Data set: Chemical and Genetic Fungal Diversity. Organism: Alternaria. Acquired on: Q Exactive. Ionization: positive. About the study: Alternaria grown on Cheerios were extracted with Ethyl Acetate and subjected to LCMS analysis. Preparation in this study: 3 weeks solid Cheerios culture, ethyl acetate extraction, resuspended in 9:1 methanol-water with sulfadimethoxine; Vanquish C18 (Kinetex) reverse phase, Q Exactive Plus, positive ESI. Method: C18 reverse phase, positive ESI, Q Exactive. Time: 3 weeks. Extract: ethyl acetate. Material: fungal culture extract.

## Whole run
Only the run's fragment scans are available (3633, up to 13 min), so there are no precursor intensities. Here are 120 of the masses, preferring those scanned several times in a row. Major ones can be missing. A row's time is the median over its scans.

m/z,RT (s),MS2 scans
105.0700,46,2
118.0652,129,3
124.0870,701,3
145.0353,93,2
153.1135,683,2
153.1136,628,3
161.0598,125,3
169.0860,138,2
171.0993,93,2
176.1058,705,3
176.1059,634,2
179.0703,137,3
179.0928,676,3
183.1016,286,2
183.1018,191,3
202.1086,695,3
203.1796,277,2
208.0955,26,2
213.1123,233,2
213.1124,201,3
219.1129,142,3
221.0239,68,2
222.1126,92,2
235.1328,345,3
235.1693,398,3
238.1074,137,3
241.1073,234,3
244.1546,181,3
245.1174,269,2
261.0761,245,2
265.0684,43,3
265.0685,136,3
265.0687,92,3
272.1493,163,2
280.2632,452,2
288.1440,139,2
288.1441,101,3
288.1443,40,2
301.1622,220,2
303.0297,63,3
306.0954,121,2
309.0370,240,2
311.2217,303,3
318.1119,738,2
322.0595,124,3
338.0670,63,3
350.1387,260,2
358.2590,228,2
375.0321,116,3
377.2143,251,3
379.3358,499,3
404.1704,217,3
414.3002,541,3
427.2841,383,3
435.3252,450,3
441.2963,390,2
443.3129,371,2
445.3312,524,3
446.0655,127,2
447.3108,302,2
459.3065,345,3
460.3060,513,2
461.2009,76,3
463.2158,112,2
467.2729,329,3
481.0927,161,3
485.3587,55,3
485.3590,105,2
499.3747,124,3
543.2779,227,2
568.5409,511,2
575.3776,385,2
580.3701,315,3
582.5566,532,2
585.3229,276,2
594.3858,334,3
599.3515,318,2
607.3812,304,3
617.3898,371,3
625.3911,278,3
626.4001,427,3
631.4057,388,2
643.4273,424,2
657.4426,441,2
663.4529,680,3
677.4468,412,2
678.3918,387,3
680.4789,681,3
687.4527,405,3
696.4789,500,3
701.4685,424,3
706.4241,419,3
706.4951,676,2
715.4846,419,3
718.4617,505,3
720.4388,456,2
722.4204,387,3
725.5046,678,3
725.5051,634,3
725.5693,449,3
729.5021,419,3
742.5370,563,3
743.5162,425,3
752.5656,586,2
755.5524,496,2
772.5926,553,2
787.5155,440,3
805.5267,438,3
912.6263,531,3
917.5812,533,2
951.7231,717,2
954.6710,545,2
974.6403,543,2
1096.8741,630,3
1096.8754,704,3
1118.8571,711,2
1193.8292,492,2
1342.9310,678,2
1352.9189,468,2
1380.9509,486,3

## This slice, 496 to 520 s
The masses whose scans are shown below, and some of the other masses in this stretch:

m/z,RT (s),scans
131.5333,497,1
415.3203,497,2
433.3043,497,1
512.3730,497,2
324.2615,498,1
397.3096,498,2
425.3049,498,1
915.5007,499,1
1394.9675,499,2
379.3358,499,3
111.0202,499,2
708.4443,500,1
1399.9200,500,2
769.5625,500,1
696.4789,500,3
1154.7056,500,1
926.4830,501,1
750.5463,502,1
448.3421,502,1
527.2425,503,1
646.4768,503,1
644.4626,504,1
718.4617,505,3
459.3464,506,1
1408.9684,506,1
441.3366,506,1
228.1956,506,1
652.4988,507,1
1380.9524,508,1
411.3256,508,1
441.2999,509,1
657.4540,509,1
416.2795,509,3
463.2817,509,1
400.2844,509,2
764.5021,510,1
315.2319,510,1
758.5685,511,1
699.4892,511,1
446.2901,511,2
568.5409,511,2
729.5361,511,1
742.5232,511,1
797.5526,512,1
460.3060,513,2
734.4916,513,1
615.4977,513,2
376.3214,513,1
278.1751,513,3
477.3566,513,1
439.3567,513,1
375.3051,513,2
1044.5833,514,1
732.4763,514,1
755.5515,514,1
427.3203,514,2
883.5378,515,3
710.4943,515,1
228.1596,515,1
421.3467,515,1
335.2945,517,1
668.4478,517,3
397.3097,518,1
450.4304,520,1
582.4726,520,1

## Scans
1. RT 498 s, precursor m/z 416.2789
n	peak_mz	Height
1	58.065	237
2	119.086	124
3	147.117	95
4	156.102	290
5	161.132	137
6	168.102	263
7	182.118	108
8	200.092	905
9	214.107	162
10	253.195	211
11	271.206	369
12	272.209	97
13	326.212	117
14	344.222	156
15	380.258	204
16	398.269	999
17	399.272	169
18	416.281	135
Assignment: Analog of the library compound (CCC(C)c1c(O)c(C(=O)C2C3C(C)CC(C)CC3C=CC2C2(C)OC2C)c(O)n1C); mass difference -14.0157, -CH2. Formula C25H37NO4, [M+H]+. Treat the relationship as a lead only.
Assigned peaks:
  119.086: C9H11+
  147.117: C11H15+
  156.102: C8H14NO2+
  161.132: C12H17+
  168.102: C9H14NO2+
  182.118: C10H16NO2+
  200.092: C9H14NO4+
  214.107: C10H16NO4+
  326.212: C21H28NO2+
  344.222: C21H30NO3+
  380.258: C25H34NO2+
  398.269: C25H36NO3+
  416.281: C25H38NO4+ (precursor)

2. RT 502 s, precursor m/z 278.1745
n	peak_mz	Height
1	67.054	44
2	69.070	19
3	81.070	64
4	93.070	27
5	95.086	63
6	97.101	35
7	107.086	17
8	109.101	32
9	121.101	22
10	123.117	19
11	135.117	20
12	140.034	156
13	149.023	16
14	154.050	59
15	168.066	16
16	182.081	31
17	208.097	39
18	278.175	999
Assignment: Ion C16H24NO3+, likely [M+H]+ of C16H23NO3; structure open.
Structure candidates for C16H23NO3 [M+H]+, most likely first:
  Cordypyridone B, C=CC1(C)CC(C)CC(C)C1c1c(O)ccn(O)c1=O (33%)
  CC1CC(C)C2c3c(ccn(O)c3=O)OC(C)C2(C)C1 (16%)
  C=CCC1CC(C)CC(C)C1c1c(O)ccn(O)c1=O (12%)
  Hypocrellutin A, CC1CC(C)C2c3c(ccn(O)c3=O)OC(C)(C1)C2C (10%)
  not listed (29%)
Assigned peaks:
  67.054: C5H7+
  69.070: C5H9+
  81.070: C6H9+
  93.070: C7H9+
  95.086: C7H11+
  97.101: C7H13+
  107.086: C8H11+
  109.101: C8H13+
  121.101: C9H13+
  123.117: C9H15+
  135.117: C10H15+
  140.034: C6H6NO3+
  149.023: C8H5O3+
  154.050: C7H8NO3+
  168.066: C8H10NO3+
  182.081: C9H12NO3+
  208.097: C11H14NO3+
  278.175: C16H24NO3+ (precursor)

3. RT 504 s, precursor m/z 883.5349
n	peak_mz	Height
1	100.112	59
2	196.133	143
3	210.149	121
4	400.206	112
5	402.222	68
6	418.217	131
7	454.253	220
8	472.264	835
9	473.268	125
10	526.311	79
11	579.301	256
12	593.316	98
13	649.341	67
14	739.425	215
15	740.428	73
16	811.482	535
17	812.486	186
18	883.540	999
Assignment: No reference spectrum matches. No confident formula. By mass alone: 100.112 C6H14N+.

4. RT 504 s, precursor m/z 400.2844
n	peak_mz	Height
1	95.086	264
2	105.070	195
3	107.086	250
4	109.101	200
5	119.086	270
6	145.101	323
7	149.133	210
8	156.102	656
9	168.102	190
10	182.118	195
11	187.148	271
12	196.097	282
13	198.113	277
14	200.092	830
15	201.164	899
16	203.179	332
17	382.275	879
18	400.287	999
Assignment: Ion C25H38NO3+, likely [M+H]+ of C25H37NO3; structure open.
Assigned peaks:
  95.086: C7H11+
  105.070: C8H9+
  107.086: C8H11+
  109.101: C8H13+
  119.086: C9H11+
  145.101: C11H13+
  149.133: C11H17+
  156.102: C8H14NO2+
  168.102: C9H14NO2+
  182.118: C10H16NO2+
  187.148: C14H19+
  196.097: C10H14NO3+
  198.113: C10H16NO3+
  201.164: C15H21+
  203.179: C15H23+
  382.275: C25H36NO2+
  400.287: C25H38NO3+ (precursor)

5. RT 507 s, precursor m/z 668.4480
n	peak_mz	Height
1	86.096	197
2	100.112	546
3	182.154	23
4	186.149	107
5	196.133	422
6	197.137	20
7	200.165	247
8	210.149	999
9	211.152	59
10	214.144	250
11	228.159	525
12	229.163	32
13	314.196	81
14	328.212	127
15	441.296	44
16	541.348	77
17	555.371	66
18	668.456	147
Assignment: [M+H]+ of C35H61N3O9; a weak lead is CCC(C)C1C(=O)OC(C(C)C)C(=O)N(C)C(CC(C)C)C(=O)OC(C(C)C)C(=O)N(C)C(C(C)C)C(=O)OC(C(C)C)C(=O)N1C or something close to it. Likely class: Peptidomimetics.
Assigned peaks:
  86.096: C5H12N+
  100.112: C6H14N+
  186.149: C10H20NO2+
  196.133: C11H18NO2+
  200.165: C11H22NO2+
  210.149: C12H20NO2+
  214.144: C11H20NO3+
  228.159: C12H22NO3+
  314.196: C16H28NO5+
  328.212: C17H30NO5+
  441.296: C23H41N2O6+
  541.348: C28H49N2O8+

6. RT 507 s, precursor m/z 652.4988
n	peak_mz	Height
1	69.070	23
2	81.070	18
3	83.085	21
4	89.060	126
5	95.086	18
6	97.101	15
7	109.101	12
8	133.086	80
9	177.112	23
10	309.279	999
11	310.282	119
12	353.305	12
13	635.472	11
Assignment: [M+NH4]+ of C34H66O10; a weak lead is CCCCCCCCC=CCCCCCCCC(=O)OCCOCCOCCOCCOCCOCCOCCOCCO or something close to it.
Assigned peaks:
  309.279: C20H37O2+

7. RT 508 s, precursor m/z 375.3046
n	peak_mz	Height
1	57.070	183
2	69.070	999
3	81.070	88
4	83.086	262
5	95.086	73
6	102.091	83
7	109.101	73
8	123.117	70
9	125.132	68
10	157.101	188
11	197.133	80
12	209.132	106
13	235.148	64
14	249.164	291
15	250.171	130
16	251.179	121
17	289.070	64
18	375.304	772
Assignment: Composition C28H39+; not identified further.
Assigned peaks:
  57.070: C4H9+
  69.070: C5H9+
  81.070: C6H9+
  83.086: C6H11+
  95.086: C7H11+
  109.101: C8H13+
  123.117: C9H15+
  125.132: C9H17+
  157.101: C12H13+
  197.133: C15H17+
  209.132: C16H17+
  235.148: C18H19+
  249.164: C19H21+
  250.171: C19H22+•
  251.179: C19H23+
  375.304: C28H39+ (precursor)

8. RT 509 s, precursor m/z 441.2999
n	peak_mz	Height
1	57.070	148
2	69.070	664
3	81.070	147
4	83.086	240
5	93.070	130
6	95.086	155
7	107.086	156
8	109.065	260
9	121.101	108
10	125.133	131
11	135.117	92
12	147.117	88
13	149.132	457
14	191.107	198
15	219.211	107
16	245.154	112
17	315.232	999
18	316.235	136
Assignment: Best ion formula, uncertain: C28H41O4+.
Assigned peaks:
  57.070: C4H9+
  69.070: C5H9+
  81.070: C6H9+
  83.086: C6H11+
  93.070: C7H9+
  95.086: C7H11+
  107.086: C8H11+
  109.065: C7H9O+
  121.101: C9H13+
  125.133: C9H17+
  135.117: C10H15+
  147.117: C11H15+
  149.132: C11H17+
  191.107: C12H15O2+
  219.211: C16H27+
  245.154: C16H21O2+
  315.232: C21H31O2+

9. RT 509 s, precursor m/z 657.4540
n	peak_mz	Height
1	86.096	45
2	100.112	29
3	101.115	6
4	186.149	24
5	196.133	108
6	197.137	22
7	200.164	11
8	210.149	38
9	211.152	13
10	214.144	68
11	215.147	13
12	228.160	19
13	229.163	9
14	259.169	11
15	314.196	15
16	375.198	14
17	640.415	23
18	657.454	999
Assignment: Appears at about the same time as scan 6, and the two masses fit one molecule, C34H66O10, as [M+NH4]+ there and [M+Na]+ here. Going by this scan only: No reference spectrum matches. No confident formula. By mass alone: 100.112 C6H14N+, 86.096 C5H12N+. Often a marker: 86.096 (leucine or isoleucine immonium); isomers are possible.

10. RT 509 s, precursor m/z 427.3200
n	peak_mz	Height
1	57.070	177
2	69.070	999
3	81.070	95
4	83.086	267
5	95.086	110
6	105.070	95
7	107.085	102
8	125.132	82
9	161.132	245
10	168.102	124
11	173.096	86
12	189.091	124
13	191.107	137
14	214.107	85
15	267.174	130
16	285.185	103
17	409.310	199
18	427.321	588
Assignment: Composition C28H43O3+; not identified further.
Assigned peaks:
  57.070: C4H9+
  69.070: C5H9+
  81.070: C6H9+
  83.086: C6H11+
  95.086: C7H11+
  105.070: C8H9+
  107.085: C8H11+
  125.132: C9H17+
  161.132: C12H17+
  173.096: C12H13O+
  189.091: C12H13O2+
  191.107: C12H15O2+
  267.174: C19H23O+
  285.185: C19H25O2+
  409.310: C28H41O2+
  427.321: C28H43O3+ (precursor)

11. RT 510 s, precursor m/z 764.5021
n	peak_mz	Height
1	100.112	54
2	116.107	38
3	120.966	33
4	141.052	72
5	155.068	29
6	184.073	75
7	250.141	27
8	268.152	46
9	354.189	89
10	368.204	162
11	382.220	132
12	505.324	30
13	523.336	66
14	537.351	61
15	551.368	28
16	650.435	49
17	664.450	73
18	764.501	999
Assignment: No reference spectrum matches. No confident formula. By mass alone: 116.107 C6H14NO+, 100.112 C6H14N+.

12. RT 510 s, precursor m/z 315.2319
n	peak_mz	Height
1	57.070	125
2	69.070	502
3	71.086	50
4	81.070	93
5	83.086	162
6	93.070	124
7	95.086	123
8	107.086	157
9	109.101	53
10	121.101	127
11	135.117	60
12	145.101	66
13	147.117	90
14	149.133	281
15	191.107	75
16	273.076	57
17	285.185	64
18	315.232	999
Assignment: Composition C21H31O2+; not identified further.
Assigned peaks:
  57.070: C4H9+
  69.070: C5H9+
  71.086: C5H11+
  81.070: C6H9+
  83.086: C6H11+
  93.070: C7H9+
  95.086: C7H11+
  107.086: C8H11+
  109.101: C8H13+
  121.101: C9H13+
  135.117: C10H15+
  145.101: C11H13+
  147.117: C11H15+
  149.133: C11H17+
  191.107: C12H15O2+
  285.185: C19H25O2+
  315.232: C21H31O2+ (precursor)

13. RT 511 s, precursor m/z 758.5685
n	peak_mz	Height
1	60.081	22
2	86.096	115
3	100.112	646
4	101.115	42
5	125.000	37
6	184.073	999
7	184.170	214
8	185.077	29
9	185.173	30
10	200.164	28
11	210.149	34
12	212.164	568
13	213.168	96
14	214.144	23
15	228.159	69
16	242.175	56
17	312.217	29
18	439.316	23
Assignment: Fragments are those of a phosphatidylcholine. Mass fits PC 34:2, C42H80NO8P, as [M+H]+.
Assigned peaks:
  86.096: C5H12N+
  100.112: C6H14N+
  184.073: C5H15NO4P+
  184.170: C11H22NO+
  212.164: C12H22NO2+
  228.159: C12H22NO3+
  242.175: C13H24NO3+

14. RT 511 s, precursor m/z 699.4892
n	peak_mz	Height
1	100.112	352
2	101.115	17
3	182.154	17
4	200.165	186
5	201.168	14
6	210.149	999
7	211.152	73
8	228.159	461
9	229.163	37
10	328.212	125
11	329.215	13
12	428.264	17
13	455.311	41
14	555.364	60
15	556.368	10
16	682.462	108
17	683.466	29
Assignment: [M+NH4]+ of Enniatin A (C36H63N3O9); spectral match. CCC(C)C1C(=O)OC(C(C)C)C(=O)N(C)C(C(C)CC)C(=O)OC(C(C)C)C(=O)N(C)C(C(C)CC)C(=O)OC(C(C)C)C(=O)N1C Isomers are not excluded. (Organic acids and derivatives / Peptidomimetics).
Assigned peaks:
  100.112: C6H14N+
  182.154: C11H20NO+
  200.165: C11H22NO2+
  210.149: C12H20NO2+
  228.159: C12H22NO3+
  328.212: C17H30NO5+
  428.264: C22H38NO7+
  455.311: C24H43N2O6+
  555.364: C29H51N2O8+
  682.462: C36H64N3O9+

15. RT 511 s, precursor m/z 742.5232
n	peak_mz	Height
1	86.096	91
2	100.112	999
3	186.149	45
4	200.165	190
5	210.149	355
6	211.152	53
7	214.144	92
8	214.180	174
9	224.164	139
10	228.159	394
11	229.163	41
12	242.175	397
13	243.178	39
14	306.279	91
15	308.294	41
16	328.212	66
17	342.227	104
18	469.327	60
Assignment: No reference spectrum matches. No confident formula. By mass alone: 100.112 C6H14N+, 86.096 C5H12N+.

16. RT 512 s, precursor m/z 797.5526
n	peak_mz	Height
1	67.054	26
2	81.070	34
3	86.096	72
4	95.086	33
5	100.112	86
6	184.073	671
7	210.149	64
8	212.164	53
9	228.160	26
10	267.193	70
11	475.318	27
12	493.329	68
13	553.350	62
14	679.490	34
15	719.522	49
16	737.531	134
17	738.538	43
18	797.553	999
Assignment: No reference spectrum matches. No confident formula. Neutral losses: C2H4O2 to 737.531. By mass alone: 100.112 C6H14N+, 86.096 C5H12N+, 81.070 C6H9+.

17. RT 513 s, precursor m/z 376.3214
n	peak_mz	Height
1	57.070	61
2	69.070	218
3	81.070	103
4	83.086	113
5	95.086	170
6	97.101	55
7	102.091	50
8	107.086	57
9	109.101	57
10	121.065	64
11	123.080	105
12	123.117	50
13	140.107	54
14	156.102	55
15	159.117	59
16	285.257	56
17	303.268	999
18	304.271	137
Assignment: Composition C24H42NO2+; not identified further.
Assigned peaks:
  57.070: C4H9+
  69.070: C5H9+
  81.070: C6H9+
  83.086: C6H11+
  95.086: C7H11+
  97.101: C7H13+
  107.086: C8H11+
  109.101: C8H13+
  121.065: C8H9O+
  123.080: C8H11O+
  123.117: C9H15+
  156.102: C8H14NO2+
  159.117: C12H15+
  285.257: C21H33+
  303.268: C21H35O+

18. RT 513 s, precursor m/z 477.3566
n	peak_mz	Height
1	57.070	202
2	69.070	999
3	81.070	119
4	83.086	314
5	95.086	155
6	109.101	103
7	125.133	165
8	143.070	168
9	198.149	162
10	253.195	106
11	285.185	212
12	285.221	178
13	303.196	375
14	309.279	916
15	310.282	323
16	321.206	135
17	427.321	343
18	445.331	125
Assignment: Composition C29H49O5+; not identified further.
Assigned peaks:
  57.070: C4H9+
  69.070: C5H9+
  81.070: C6H9+
  83.086: C6H11+
  95.086: C7H11+
  109.101: C8H13+
  125.133: C9H17+
  143.070: C7H11O3+
  253.195: C19H25+
  285.221: C20H29O+
  303.196: C19H27O3+
  309.279: C20H37O2+
  321.206: C19H29O4+
  427.321: C28H43O3+
  445.331: C28H45O4+

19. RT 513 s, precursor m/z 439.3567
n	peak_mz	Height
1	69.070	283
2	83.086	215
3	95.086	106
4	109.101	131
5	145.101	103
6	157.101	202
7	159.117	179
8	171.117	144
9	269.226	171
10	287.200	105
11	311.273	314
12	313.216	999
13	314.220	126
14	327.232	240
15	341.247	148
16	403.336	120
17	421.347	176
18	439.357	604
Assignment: Composition C30H47O2+; not identified further.
Assigned peaks:
  69.070: C5H9+
  83.086: C6H11+
  95.086: C7H11+
  109.101: C8H13+
  145.101: C11H13+
  157.101: C12H13+
  159.117: C12H15+
  171.117: C13H15+
  269.226: C20H29+
  287.200: C19H27O2+
  311.273: C23H35+
  313.216: C21H29O2+
  327.232: C22H31O2+
  341.247: C23H33O2+
  403.336: C30H43+
  421.347: C30H45O+
  439.357: C30H47O2+ (precursor)

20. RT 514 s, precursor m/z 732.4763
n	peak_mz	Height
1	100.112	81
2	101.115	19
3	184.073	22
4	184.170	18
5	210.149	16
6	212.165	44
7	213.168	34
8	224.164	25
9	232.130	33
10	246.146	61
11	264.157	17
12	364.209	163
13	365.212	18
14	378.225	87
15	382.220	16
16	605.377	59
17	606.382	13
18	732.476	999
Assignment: Ion C38H67N3NaO9+, likely [M+Na]+ of C38H67N3O9; structure open. Another ion of the same compound would help confirm this.
Assigned peaks:
  100.112: C6H14N+
  184.170: C11H22NO+
  210.149: C12H20NO2+
  212.165: C12H22NO2+
  224.164: C13H22NO2+
  246.146: C13H21NNaO2+
  264.157: C13H23NNaO3+
  732.476: C38H67N3NaO9+ (precursor)

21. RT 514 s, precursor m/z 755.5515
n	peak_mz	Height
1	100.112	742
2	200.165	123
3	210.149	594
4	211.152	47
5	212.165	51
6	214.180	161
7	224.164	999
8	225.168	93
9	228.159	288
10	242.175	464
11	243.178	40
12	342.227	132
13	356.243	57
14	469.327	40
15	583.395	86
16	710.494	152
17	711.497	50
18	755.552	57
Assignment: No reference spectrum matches. No confident formula. Neutral losses: C2H7N to 710.494. By mass alone: 100.112 C6H14N+.

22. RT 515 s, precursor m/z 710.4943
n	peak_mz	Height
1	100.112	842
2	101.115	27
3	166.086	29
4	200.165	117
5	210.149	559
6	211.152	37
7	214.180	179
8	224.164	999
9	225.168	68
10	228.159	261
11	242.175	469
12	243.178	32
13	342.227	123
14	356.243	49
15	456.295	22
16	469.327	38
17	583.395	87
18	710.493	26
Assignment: Comes out with scan 20, and together they fit one molecule, C38H67N3O9, as [M+Na]+ there and [M+H]+ here. The ion is then C38H68N3O9+.
Assigned peaks:
  100.112: C6H14N+
  200.165: C11H22NO2+
  210.149: C12H20NO2+
  214.180: C12H24NO2+
  224.164: C13H22NO2+
  228.159: C12H22NO3+
  242.175: C13H24NO3+
  342.227: C18H32NO5+
  356.243: C19H34NO5+
  583.395: C31H55N2O8+
  710.493: C38H68N3O9+ (precursor)

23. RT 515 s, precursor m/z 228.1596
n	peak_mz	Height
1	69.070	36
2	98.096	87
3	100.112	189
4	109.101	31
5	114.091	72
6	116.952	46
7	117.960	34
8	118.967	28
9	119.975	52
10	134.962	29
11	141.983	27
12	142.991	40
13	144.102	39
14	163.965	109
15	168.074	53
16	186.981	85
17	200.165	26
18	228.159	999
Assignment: Best ion formula, uncertain: C12H22NO3+. Possibly formed in the source.
Assigned peaks:
  69.070: C5H9+
  98.096: C6H12N+
  100.112: C6H14N+
  109.101: C8H13+
  114.091: C6H12NO+
  144.102: C7H14NO2+
  200.165: C11H22NO2+
  228.159: C12H22NO3+ (precursor)

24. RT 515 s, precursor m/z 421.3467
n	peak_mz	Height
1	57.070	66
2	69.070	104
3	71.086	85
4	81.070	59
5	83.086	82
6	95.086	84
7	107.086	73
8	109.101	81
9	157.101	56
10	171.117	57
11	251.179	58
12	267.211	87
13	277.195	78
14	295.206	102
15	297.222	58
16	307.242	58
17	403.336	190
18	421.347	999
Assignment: Composition C30H45O+; not identified further.
Assigned peaks:
  57.070: C4H9+
  69.070: C5H9+
  71.086: C5H11+
  81.070: C6H9+
  83.086: C6H11+
  95.086: C7H11+
  107.086: C8H11+
  109.101: C8H13+
  157.101: C12H13+
  171.117: C13H15+
  251.179: C19H23+
  267.211: C20H27+
  277.195: C21H25+
  295.206: C21H27O+
  297.222: C21H29O+
  307.242: C23H31+
  403.336: C30H43+
  421.347: C30H45O+ (precursor)

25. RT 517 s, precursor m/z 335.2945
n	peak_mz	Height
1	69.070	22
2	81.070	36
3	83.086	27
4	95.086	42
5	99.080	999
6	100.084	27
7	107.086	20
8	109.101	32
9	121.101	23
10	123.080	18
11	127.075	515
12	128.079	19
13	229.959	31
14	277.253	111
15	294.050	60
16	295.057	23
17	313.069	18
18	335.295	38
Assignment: Composition C22H39O2+; not identified further.
Assigned peaks:
  95.086: C7H11+
  99.080: C6H11O+
  127.075: C7H11O2+
  277.253: C19H33O+
  335.295: C22H39O2+ (precursor)

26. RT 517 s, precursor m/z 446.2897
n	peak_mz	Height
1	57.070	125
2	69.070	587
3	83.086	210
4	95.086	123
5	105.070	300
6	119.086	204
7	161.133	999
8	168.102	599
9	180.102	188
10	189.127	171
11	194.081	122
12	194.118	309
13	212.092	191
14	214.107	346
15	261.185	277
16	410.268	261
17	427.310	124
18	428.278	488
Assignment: Composition C26H40NO5+; not identified further.
Assigned peaks:
  57.070: C4H9+
  69.070: C5H9+
  83.086: C6H11+
  95.086: C7H11+
  105.070: C8H9+
  119.086: C9H11+
  161.133: C12H17+
  168.102: C9H14NO2+
  180.102: C10H14NO2+
  189.127: C13H17O+
  194.081: C10H12NO3+
  194.118: C11H16NO2+
  212.092: C10H14NO4+
  214.107: C10H16NO4+
  261.185: C17H25O2+
  410.268: C26H36NO3+
  428.278: C26H38NO4+

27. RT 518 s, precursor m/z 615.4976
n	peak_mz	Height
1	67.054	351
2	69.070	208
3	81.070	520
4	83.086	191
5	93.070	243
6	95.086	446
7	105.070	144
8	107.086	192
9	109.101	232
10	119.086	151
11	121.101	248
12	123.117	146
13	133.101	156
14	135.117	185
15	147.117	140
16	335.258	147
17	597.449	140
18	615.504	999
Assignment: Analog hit: DG 36:6 | [M+H]+ | delta +2.0157 | +H2. Likely C39H66O5, observed as [M+H]+. Reads as two more hydrogens (a reduced form). The scaffold is a hypothesis.
Assigned peaks:
  67.054: C5H7+
  69.070: C5H9+
  81.070: C6H9+
  83.086: C6H11+
  93.070: C7H9+
  95.086: C7H11+
  105.070: C8H9+
  107.086: C8H11+
  109.101: C8H13+
  119.086: C9H11+
  121.101: C9H13+
  123.117: C9H15+
  133.101: C10H13+
  135.117: C10H15+
  147.117: C11H15+
  335.258: C21H35O3+
  615.504: C39H67O5+ (precursor)

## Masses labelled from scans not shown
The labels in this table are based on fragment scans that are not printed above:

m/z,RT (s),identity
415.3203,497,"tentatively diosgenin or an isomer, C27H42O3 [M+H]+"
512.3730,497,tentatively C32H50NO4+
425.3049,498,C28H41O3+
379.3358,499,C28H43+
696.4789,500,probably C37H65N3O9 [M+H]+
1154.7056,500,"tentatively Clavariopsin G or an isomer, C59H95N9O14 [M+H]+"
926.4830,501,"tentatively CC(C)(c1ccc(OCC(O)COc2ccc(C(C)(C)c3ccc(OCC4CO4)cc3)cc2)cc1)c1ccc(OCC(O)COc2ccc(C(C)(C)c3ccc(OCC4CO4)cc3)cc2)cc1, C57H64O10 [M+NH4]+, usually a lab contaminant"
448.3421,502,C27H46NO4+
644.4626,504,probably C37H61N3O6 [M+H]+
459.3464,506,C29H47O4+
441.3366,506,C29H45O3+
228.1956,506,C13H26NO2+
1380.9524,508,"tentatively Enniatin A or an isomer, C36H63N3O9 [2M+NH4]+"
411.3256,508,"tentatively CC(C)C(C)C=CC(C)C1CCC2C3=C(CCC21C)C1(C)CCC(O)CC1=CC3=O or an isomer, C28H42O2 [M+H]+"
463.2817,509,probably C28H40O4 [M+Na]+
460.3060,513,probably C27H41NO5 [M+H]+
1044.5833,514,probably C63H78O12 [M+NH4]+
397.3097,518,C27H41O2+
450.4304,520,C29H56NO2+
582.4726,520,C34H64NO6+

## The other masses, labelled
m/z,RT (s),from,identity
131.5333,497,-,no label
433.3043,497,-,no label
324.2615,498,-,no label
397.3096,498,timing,probably [M+H-H2O]+ of the molecule that gives 415.3203 (tentatively diosgenin or an isomer)
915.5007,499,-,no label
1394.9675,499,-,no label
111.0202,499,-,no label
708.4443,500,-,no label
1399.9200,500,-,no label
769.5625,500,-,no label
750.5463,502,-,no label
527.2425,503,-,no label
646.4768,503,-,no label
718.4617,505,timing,probably [M+Na]+ of the molecule that gives 696.4789 (C37H65N3O9)
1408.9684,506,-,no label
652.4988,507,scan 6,"tentatively CCCCCCCCC=CCCCCCCCC(=O)OCCOCCOCCOCCOCCOCCOCCOCCO or an isomer, C34H66O10 [M+NH4]+, usually a lab contaminant"
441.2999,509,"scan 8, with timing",probably [M+H]+ of the molecule that gives 463.2817 (C28H40O4)
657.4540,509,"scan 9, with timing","probably [M+Na]+ of the molecule that gives 652.4988 (C34H66O10), usually a lab contaminant"
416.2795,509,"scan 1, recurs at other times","probably C25H37NO4 [M+H]+ (perhaps background, or a peak's tail)"
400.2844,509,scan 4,probably C25H37NO3 [M+H]+
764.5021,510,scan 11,no label
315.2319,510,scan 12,C21H31O2+
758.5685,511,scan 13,"PC 34:2, C42H80NO8P [M+H]+"
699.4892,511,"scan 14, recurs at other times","putatively Enniatin A or an isomer, C36H63N3O9 [M+NH4]+ (perhaps background, or a peak's tail)"
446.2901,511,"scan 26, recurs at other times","C26H40NO5+ (perhaps background, or a peak's tail)"
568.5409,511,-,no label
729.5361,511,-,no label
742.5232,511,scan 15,no label
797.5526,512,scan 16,no label
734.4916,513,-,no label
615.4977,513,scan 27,probably C39H66O5 [M+H]+
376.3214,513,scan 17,C24H42NO2+
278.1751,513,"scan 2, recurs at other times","probably C16H23NO3 [M+H]+ (perhaps background, or a peak's tail)"
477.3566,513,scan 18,C29H49O5+
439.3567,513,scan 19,C30H47O2+
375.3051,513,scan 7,C28H39+
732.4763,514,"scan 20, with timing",probably [M+Na]+ of the molecule that gives 710.4943 (C38H67N3O9)
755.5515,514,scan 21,no label
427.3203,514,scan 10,C28H43O3+
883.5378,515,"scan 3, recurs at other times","no label (perhaps background, or a peak's tail)"
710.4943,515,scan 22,probably C38H67N3O9 [M+H]+
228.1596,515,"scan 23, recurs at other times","tentatively C12H22NO3+ (perhaps background, or a peak's tail)"
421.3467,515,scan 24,C30H45O+
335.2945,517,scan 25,C22H39O2+
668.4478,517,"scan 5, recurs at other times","tentatively CCC(C)C1C(=O)OC(C(C)C)C(=O)N(C)C(CC(C)C)C(=O)OC(C(C)C)C(=O)N(C)C(C(C)C)C(=O)OC(C(C)C)C(=O)N1C or an isomer, C35H61N3O9 [M+H]+ (perhaps background, or a peak's tail)"

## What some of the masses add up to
- At 497 s, 2 masses probably come from one molecule, tentatively diosgenin or an isomer (C27H42O3): 415.3203 [M+H]+ and 397.3096 [M+H-H2O]+.
- At 500 s, 2 masses probably come from one molecule, C37H65N3O9: 696.4789 [M+H]+ and 718.4617 [M+Na]+.
- At 507 s, 2 masses probably come from one molecule, tentatively CCCCCCCCC=CCCCCCCCC(=O)OCCOCCOCCOCCOCCOCCOCCOCCO or an isomer (C34H66O10), usually a lab contaminant: 652.4988 [M+NH4]+ and 657.4540 [M+Na]+.
- At 509 s, 2 masses probably come from one molecule, C28H40O4: 463.2817 [M+Na]+ and 441.2999 [M+H]+.
- At 515 s, 2 masses probably come from one molecule, C38H67N3O9: 710.4943 [M+H]+ and 732.4763 [M+Na]+.